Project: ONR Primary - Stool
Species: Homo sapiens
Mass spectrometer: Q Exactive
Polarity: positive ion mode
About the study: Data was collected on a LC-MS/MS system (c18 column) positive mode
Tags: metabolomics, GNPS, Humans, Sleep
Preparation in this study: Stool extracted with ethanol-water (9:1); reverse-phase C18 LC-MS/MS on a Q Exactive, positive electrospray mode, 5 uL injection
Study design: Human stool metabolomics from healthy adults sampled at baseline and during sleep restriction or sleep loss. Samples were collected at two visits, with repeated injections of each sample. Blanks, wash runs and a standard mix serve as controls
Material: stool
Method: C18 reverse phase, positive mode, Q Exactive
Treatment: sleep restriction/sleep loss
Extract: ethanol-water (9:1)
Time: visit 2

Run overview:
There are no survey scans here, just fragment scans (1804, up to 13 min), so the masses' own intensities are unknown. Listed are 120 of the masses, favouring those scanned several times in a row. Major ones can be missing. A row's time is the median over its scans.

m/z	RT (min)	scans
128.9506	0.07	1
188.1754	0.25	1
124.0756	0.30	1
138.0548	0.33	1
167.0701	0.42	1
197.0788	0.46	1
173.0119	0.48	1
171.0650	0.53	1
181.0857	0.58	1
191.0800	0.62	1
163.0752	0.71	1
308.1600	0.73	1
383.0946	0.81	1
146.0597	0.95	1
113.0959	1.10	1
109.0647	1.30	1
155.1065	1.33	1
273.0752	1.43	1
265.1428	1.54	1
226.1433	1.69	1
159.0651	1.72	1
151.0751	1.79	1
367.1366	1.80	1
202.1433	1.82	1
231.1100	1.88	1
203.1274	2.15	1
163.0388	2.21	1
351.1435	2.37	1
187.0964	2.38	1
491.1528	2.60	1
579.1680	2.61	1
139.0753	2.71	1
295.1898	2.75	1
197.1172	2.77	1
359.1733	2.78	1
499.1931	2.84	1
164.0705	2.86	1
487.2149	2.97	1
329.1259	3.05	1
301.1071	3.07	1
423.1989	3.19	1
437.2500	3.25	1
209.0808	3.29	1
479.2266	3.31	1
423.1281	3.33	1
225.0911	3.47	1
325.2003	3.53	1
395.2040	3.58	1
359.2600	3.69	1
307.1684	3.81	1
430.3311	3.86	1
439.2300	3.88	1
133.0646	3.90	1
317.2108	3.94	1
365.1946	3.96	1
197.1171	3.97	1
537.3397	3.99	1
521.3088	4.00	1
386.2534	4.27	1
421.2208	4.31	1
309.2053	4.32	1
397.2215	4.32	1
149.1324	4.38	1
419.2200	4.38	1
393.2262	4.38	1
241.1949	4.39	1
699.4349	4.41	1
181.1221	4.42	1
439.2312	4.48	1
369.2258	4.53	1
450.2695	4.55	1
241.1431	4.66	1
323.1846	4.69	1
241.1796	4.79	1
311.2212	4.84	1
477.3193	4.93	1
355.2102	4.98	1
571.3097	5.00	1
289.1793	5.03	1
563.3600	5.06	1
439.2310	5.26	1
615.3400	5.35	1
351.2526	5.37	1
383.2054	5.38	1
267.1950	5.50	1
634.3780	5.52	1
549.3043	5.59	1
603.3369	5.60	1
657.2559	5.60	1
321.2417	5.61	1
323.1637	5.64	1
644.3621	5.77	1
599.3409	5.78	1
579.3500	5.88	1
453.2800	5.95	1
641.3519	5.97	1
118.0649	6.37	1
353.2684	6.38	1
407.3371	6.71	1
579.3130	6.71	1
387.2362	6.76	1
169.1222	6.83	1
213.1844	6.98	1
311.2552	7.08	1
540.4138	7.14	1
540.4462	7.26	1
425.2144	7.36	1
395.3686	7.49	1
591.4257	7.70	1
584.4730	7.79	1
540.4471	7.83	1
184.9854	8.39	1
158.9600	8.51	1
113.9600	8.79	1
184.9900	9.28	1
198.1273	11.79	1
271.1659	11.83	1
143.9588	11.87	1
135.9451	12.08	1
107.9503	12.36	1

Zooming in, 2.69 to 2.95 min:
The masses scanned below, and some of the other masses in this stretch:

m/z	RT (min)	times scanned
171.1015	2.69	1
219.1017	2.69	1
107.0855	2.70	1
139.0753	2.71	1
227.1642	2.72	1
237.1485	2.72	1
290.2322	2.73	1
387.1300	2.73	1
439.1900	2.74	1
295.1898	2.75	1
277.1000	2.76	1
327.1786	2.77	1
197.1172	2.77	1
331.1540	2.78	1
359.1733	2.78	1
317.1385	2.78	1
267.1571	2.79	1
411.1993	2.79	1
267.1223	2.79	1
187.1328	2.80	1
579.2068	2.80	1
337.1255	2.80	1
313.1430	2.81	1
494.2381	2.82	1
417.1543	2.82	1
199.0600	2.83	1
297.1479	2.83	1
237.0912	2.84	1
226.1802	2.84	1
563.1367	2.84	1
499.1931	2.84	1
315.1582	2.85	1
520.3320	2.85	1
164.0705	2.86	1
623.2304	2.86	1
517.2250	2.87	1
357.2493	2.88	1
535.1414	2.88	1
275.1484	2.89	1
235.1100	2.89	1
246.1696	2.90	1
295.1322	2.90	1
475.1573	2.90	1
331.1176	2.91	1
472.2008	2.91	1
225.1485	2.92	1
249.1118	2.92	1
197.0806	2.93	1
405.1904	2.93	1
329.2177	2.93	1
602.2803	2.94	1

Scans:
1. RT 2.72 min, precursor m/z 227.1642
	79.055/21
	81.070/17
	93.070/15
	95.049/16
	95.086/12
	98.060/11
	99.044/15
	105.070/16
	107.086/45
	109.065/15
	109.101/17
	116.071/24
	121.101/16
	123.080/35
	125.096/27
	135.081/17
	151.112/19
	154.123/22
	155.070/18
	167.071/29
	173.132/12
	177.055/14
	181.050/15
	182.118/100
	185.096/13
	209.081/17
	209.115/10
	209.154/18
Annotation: Ion formula probably C13H23O3+.
Annotated peaks: 209.154: C13H21O2+ (H2O lost); 173.132: C13H17+ (3 H2O lost); 155.070: C8H11O3+ (C5H12 lost); 151.112: C10H15O+ (C3H8O2 lost); 109.101: C8H13+ (C5H10O3 lost); 109.065: C7H9O+ (C6H14O2 lost); 107.086: C8H11+ (C5H12O3 lost); 105.070: C8H9+; 99.044: C5H7O2+ (C8H16O lost); 95.086: C7H11+ (C6H12O3 lost); 95.049: C6H7O+ (C7H16O2 lost); 93.070: C7H9+ (C6H14O3 lost); 81.070: C6H9+ (C7H14O3 lost); 79.055: C6H7+ (C7H16O3 lost)

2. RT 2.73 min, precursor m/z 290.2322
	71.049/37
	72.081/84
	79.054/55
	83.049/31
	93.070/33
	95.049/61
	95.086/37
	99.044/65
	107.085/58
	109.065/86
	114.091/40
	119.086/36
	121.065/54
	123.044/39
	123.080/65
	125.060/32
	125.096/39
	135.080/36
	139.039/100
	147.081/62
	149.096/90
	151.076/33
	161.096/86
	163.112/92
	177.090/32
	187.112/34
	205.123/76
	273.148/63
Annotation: Ion formula probably C15H32NO4+.
Annotated peaks: 151.076: C9H11O2+; 149.096: C10H13O+; 147.081: C10H11O+; 125.060: C7H9O2+; 123.044: C7H7O2+; 121.065: C8H9O+; 119.086: C9H11+; 114.091: C6H12NO+ (C9H20O3 lost); 109.065: C7H9O+; 107.085: C8H11+; 99.044: C5H7O2+; 95.086: C7H11+; 95.049: C6H7O+; 93.070: C7H9+; 83.049: C5H7O+; 79.054: C6H7+; 72.081: C4H10N+; 71.049: C4H7O+

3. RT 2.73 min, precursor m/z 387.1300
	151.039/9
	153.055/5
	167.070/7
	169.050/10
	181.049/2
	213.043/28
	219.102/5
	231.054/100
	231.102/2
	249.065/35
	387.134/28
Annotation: By mass alone: 169.050 C8H9O4+, 167.070 C9H11O3+, 153.055 C8H9O3+. No formula scored well. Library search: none.

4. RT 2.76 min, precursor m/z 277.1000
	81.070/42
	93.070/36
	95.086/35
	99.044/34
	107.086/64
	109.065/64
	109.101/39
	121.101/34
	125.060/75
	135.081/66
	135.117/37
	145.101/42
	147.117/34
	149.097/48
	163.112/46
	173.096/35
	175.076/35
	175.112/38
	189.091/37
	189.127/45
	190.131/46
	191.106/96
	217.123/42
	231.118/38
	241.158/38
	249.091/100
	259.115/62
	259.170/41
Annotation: By mass alone: 163.112 C11H15O+, 149.097 C10H13O+, 147.117 C11H15+, 145.101 C11H13+, 135.117 C10H15+, 125.060 C7H9O2+, 109.101 C8H13+, 109.065 C7H9O+, 107.086 C8H11+, 99.044 C5H7O2+, 95.086 C7H11+, 93.070 C7H9+, 81.070 C6H9+. No formula scored well. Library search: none.

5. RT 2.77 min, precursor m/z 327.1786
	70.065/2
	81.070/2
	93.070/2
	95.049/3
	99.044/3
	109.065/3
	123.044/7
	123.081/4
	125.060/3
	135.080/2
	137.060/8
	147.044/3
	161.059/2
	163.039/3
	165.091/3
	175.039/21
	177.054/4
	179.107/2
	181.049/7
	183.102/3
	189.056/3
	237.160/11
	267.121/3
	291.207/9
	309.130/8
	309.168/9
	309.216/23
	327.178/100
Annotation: Losses from the precursor: H2O to 309.168. By mass alone: 165.091 C10H13O2+, 137.060 C8H9O2+, 125.060 C7H9O2+, 123.044 C7H7O2+, 109.065 C7H9O+, 99.044 C5H7O2+, 95.049 C6H7O+, 93.070 C7H9+, 81.070 C6H9+, 70.065 C4H8N+. No formula scored well. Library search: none.

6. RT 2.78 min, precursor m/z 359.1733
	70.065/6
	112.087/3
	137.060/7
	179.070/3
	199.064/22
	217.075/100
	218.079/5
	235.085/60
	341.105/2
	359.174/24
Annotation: Likely metal adduct ion.

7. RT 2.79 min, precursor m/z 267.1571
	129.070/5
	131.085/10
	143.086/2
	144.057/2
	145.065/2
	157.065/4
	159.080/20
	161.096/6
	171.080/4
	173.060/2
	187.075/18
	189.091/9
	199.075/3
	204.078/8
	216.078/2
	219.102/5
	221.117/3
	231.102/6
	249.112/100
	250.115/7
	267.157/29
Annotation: By mass alone: 131.085 C10H11+. No formula scored well. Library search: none.

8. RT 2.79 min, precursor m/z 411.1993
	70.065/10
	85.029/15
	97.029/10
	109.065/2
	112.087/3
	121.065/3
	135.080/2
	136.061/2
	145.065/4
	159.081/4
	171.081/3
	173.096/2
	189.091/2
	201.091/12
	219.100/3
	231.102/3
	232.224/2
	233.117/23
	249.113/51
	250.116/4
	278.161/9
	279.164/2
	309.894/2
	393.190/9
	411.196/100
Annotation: Losses from the precursor: H2O to 393.190. By mass alone: 112.087 C5H10N3+, 97.029 C5H5O2+, 85.029 C4H5O2+, 70.065 C4H8N+. No formula scored well. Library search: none.

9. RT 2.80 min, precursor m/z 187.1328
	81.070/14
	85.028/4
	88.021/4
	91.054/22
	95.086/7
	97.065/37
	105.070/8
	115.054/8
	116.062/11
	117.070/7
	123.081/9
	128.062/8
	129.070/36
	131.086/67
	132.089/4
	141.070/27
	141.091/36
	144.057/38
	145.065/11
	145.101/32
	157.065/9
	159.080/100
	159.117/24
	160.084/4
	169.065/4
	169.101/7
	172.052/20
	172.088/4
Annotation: Composition C10H19O3+; not identified further. A better scan would help confirm this.

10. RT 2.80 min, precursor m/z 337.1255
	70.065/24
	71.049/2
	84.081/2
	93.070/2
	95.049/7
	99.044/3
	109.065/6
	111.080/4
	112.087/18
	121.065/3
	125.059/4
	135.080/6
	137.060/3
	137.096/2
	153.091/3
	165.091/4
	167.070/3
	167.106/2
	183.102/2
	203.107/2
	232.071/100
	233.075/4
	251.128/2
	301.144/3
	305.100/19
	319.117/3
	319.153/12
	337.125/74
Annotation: Losses from the precursor: CH4O to 305.100. Formula candidates: C13H17N6O5+, score 0.60. Top candidate: [M+H]+ of C13H16N6O5. Under C13H17N6O5+: assigned ions: 305.100 C12H13N6O4+, 112.087 C5H10N3+, 109.065 C7H9O+, 95.049 C6H7O+, 70.065 C4H8N+. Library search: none.

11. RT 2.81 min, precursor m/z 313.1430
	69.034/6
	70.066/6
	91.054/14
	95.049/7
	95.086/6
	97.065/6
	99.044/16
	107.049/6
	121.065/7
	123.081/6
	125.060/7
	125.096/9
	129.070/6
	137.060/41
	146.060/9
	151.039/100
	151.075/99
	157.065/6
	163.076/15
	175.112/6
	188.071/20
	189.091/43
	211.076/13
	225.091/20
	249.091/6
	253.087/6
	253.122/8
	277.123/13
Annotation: Likely formula C19H20O4 ([M+H]+, ion C19H21O4+).
Annotated peaks: 277.123: C19H17O2+ (2 H2O lost); 253.122: C17H17O2+ (C2H4O2 lost); 253.087: C16H13O3+ (C3H8O lost); 249.091: C17H13O2+; 225.091: C15H13O2+ (C4H8O2 lost); 211.076: C14H11O2+ (C5H10O2 lost); 189.091: C12H13O2+ (C7H8O2 lost); 175.112: C12H15O+ (C7H6O3 lost); 163.076: C10H11O2+ (C9H10O2 lost); 157.065: C11H9O+ (C8H12O3 lost); 151.075: C9H11O2+ (C10H10O2 lost); 151.039: C8H7O3+ (C11H14O lost); 137.060: C8H9O2+ (C11H12O2 lost); 129.070: C10H9+ (C9H12O4 lost); 125.060: C7H9O2+ (C12H12O2 lost); 121.065: C8H9O+ (C11H12O3 lost); 107.049: C7H7O+; 99.044: C5H7O2+; 97.065: C6H9O+; 95.086: C7H11+; 95.049: C6H7O+; 91.054: C7H7+; 69.034: C4H5O+

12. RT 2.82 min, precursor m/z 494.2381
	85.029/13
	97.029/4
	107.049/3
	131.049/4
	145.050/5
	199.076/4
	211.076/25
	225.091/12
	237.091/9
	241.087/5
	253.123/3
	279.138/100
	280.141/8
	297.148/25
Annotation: Likely formula C25H32O9 ([M+NH4]+, ion C25H36NO9+). Some main peaks are unassigned, so the spectrum may be mixed.

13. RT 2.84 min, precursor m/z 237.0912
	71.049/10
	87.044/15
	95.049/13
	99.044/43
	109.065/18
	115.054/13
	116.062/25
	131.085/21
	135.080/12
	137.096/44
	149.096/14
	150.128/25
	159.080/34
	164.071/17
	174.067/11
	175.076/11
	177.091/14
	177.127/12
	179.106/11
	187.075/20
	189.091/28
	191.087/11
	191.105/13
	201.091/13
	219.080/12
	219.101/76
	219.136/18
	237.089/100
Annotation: Losses from the precursor: H2O to 219.080. By mass alone: 131.085 C10H11+, 115.054 C9H7+, 99.044 C5H7O2+, 87.044 C4H7O2+, 71.049 C4H7O+. No formula scored well. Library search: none.

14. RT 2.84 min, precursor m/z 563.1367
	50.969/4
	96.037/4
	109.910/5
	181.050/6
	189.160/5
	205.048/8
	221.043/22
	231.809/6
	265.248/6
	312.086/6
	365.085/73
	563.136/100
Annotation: Composition C24H28NaO14+; not identified further. A better scan would help confirm this.

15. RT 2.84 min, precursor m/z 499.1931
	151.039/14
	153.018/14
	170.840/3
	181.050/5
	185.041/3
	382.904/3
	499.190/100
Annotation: Appears at about the same time as scan 12, and together they fit one molecule, C25H32O9, as [M+NH4]+ there and [M+Na]+ here. From this scan alone: No formula scored well. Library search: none.

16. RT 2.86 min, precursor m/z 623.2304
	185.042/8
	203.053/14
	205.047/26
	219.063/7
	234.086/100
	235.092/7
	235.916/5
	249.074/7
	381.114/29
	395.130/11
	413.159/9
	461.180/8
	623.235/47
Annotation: Likely formula C28H40O14 ([M+Na]+, ion C28H40NaO14+).
Annotated peaks: 623.235: precursor; 461.180: C24H29O9+; 395.130: C17H24NaO9+; 249.074: C11H14NaO5+; 234.086: C11H15NaO4+•; 219.063: C10H12NaO4+; 205.047: C9H10NaO4+; 203.053: C6H12NaO6+; 185.042: C6H10NaO5+
Structure candidates for C28H40O14 [M+Na]+, most likely first: COc1cc(CCCO)cc(OC)c1OC(CO)C(O)c1cc(OC)c(OC2OC(CO)C(O)C(O)C2O)c(OC)c1 (in silico), p=0.16; not listed, p=0.84

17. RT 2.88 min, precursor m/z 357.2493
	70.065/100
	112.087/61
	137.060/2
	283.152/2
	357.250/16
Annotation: Formula candidates: C17H33N4O4+, score 0.73. Top candidate: [M+H]+ of C17H32N4O4. Under C17H33N4O4+: peaks explained: 112.087 C5H10N3+, 70.065 C4H8N+. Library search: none.

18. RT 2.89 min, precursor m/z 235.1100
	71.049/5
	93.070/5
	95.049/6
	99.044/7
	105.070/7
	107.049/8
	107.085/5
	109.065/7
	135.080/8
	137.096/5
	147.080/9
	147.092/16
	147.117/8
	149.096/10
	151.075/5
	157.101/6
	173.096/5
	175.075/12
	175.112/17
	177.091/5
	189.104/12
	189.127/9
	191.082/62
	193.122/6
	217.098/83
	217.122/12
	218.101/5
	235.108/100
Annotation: Losses from the precursor: CH2O2 to 189.104. By mass alone: 157.101 C12H13+, 147.117 C11H15+, 109.065 C7H9O+, 107.085 C8H11+, 107.049 C7H7O+, 105.070 C8H9+, 99.044 C5H7O2+, 95.049 C6H7O+, 93.070 C7H9+, 71.049 C4H7O+. No formula scored well. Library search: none.

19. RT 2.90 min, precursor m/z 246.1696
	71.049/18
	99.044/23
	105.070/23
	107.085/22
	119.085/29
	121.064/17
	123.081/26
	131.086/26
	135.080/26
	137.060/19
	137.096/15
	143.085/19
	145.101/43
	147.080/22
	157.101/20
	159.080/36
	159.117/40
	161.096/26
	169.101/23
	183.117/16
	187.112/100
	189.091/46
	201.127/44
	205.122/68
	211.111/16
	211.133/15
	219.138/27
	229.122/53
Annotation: Likely formula C12H20O4 ([M+NH4]+, ion C12H24NO4+).

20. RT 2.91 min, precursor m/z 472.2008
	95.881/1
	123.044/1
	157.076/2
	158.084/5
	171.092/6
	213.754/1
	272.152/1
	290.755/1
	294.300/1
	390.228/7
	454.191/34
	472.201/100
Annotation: Losses from the precursor: H2O to 454.191. By mass alone: 171.092 C11H11N2+. Formula candidates: C23H30N5O4S+, score 0.36. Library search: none.

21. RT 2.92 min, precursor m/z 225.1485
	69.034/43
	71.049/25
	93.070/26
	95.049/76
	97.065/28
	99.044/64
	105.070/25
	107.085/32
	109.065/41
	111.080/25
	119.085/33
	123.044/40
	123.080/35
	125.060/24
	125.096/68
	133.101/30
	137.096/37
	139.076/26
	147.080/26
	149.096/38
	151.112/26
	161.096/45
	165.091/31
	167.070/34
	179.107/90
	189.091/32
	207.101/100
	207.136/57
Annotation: Likely formula C13H20O3 ([M+H]+, ion C13H21O3+).
Annotated peaks: 179.107: C11H15O2+ (C2H6O lost); 167.070: C9H11O3+ (C4H10 lost); 165.091: C10H13O2+ (C3H8O lost); 161.096: C11H13O+; 151.112: C10H15O+ (C3H6O2 lost); 149.096: C10H13O+ (C3H8O2 lost); 147.080: C10H11O+; 139.076: C8H11O2+ (C5H10O lost); 137.096: C9H13O+ (C4H8O2 lost); 133.101: C10H13+ (C3H8O3 lost); 125.060: C7H9O2+ (C6H12O lost); 123.044: C7H7O2+ (C6H14O lost); 119.085: C9H11+ (C4H10O3 lost); 111.080: C7H11O+ (C6H10O2 lost); 109.065: C7H9O+ (C6H12O2 lost); 107.085: C8H11+ (C5H10O3 lost); 105.070: C8H9+ (C5H12O3 lost); 99.044: C5H7O2+ (C8H14O lost); 97.065: C6H9O+ (C7H12O2 lost); 95.049: C6H7O+ (C7H14O2 lost); 93.070: C7H9+ (C6H12O3 lost); 71.049: C4H7O+ (C9H14O2 lost); 69.034: C4H5O+ (C9H16O2 lost)

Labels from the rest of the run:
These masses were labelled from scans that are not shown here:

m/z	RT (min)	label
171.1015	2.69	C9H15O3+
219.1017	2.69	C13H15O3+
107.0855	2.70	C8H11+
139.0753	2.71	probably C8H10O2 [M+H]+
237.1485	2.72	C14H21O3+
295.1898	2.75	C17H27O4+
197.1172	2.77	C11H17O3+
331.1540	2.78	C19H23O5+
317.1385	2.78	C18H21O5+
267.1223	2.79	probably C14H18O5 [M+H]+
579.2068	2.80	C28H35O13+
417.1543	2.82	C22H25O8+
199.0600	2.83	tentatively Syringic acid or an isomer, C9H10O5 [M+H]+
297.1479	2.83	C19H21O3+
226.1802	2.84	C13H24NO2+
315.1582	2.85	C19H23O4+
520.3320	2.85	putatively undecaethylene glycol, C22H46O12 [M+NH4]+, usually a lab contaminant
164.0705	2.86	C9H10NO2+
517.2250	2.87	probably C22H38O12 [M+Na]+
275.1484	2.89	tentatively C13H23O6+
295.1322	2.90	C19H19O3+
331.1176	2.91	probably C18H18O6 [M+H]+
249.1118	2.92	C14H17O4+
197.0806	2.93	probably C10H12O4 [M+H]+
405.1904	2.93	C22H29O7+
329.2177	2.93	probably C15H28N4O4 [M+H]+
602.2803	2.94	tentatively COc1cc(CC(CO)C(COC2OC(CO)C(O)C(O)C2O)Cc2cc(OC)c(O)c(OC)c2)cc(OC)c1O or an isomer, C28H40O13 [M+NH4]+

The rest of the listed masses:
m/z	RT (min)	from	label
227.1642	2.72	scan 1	tentatively C13H23O3+
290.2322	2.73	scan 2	tentatively C15H32NO4+
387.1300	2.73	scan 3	unknown
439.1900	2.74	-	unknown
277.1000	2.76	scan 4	unknown
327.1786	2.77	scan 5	unknown
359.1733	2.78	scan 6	probably a metal adduct ion
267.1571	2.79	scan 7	unknown
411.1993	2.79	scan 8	unknown
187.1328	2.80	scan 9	probably C10H19O3+
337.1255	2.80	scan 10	unknown
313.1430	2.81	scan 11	probably C19H20O4 [M+H]+
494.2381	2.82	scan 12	probably C25H32O9 [M+NH4]+ (the spectrum may be mixed)
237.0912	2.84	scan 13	unknown
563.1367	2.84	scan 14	probably C24H28NaO14+
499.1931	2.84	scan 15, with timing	probably [M+Na]+ of the molecule that gives 494.2381 (C25H32O9)
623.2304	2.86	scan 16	probably C28H40O14 [M+Na]+
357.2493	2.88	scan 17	unknown
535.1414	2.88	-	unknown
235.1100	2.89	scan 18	unknown
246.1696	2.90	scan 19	probably C12H20O4 [M+NH4]+
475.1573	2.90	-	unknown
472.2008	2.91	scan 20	unknown
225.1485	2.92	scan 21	probably C13H20O3 [M+H]+

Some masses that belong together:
- At 2.82 min, 2 masses probably come from one molecule, C25H32O9: 494.2381 [M+NH4]+ and 499.1931 [M+Na]+.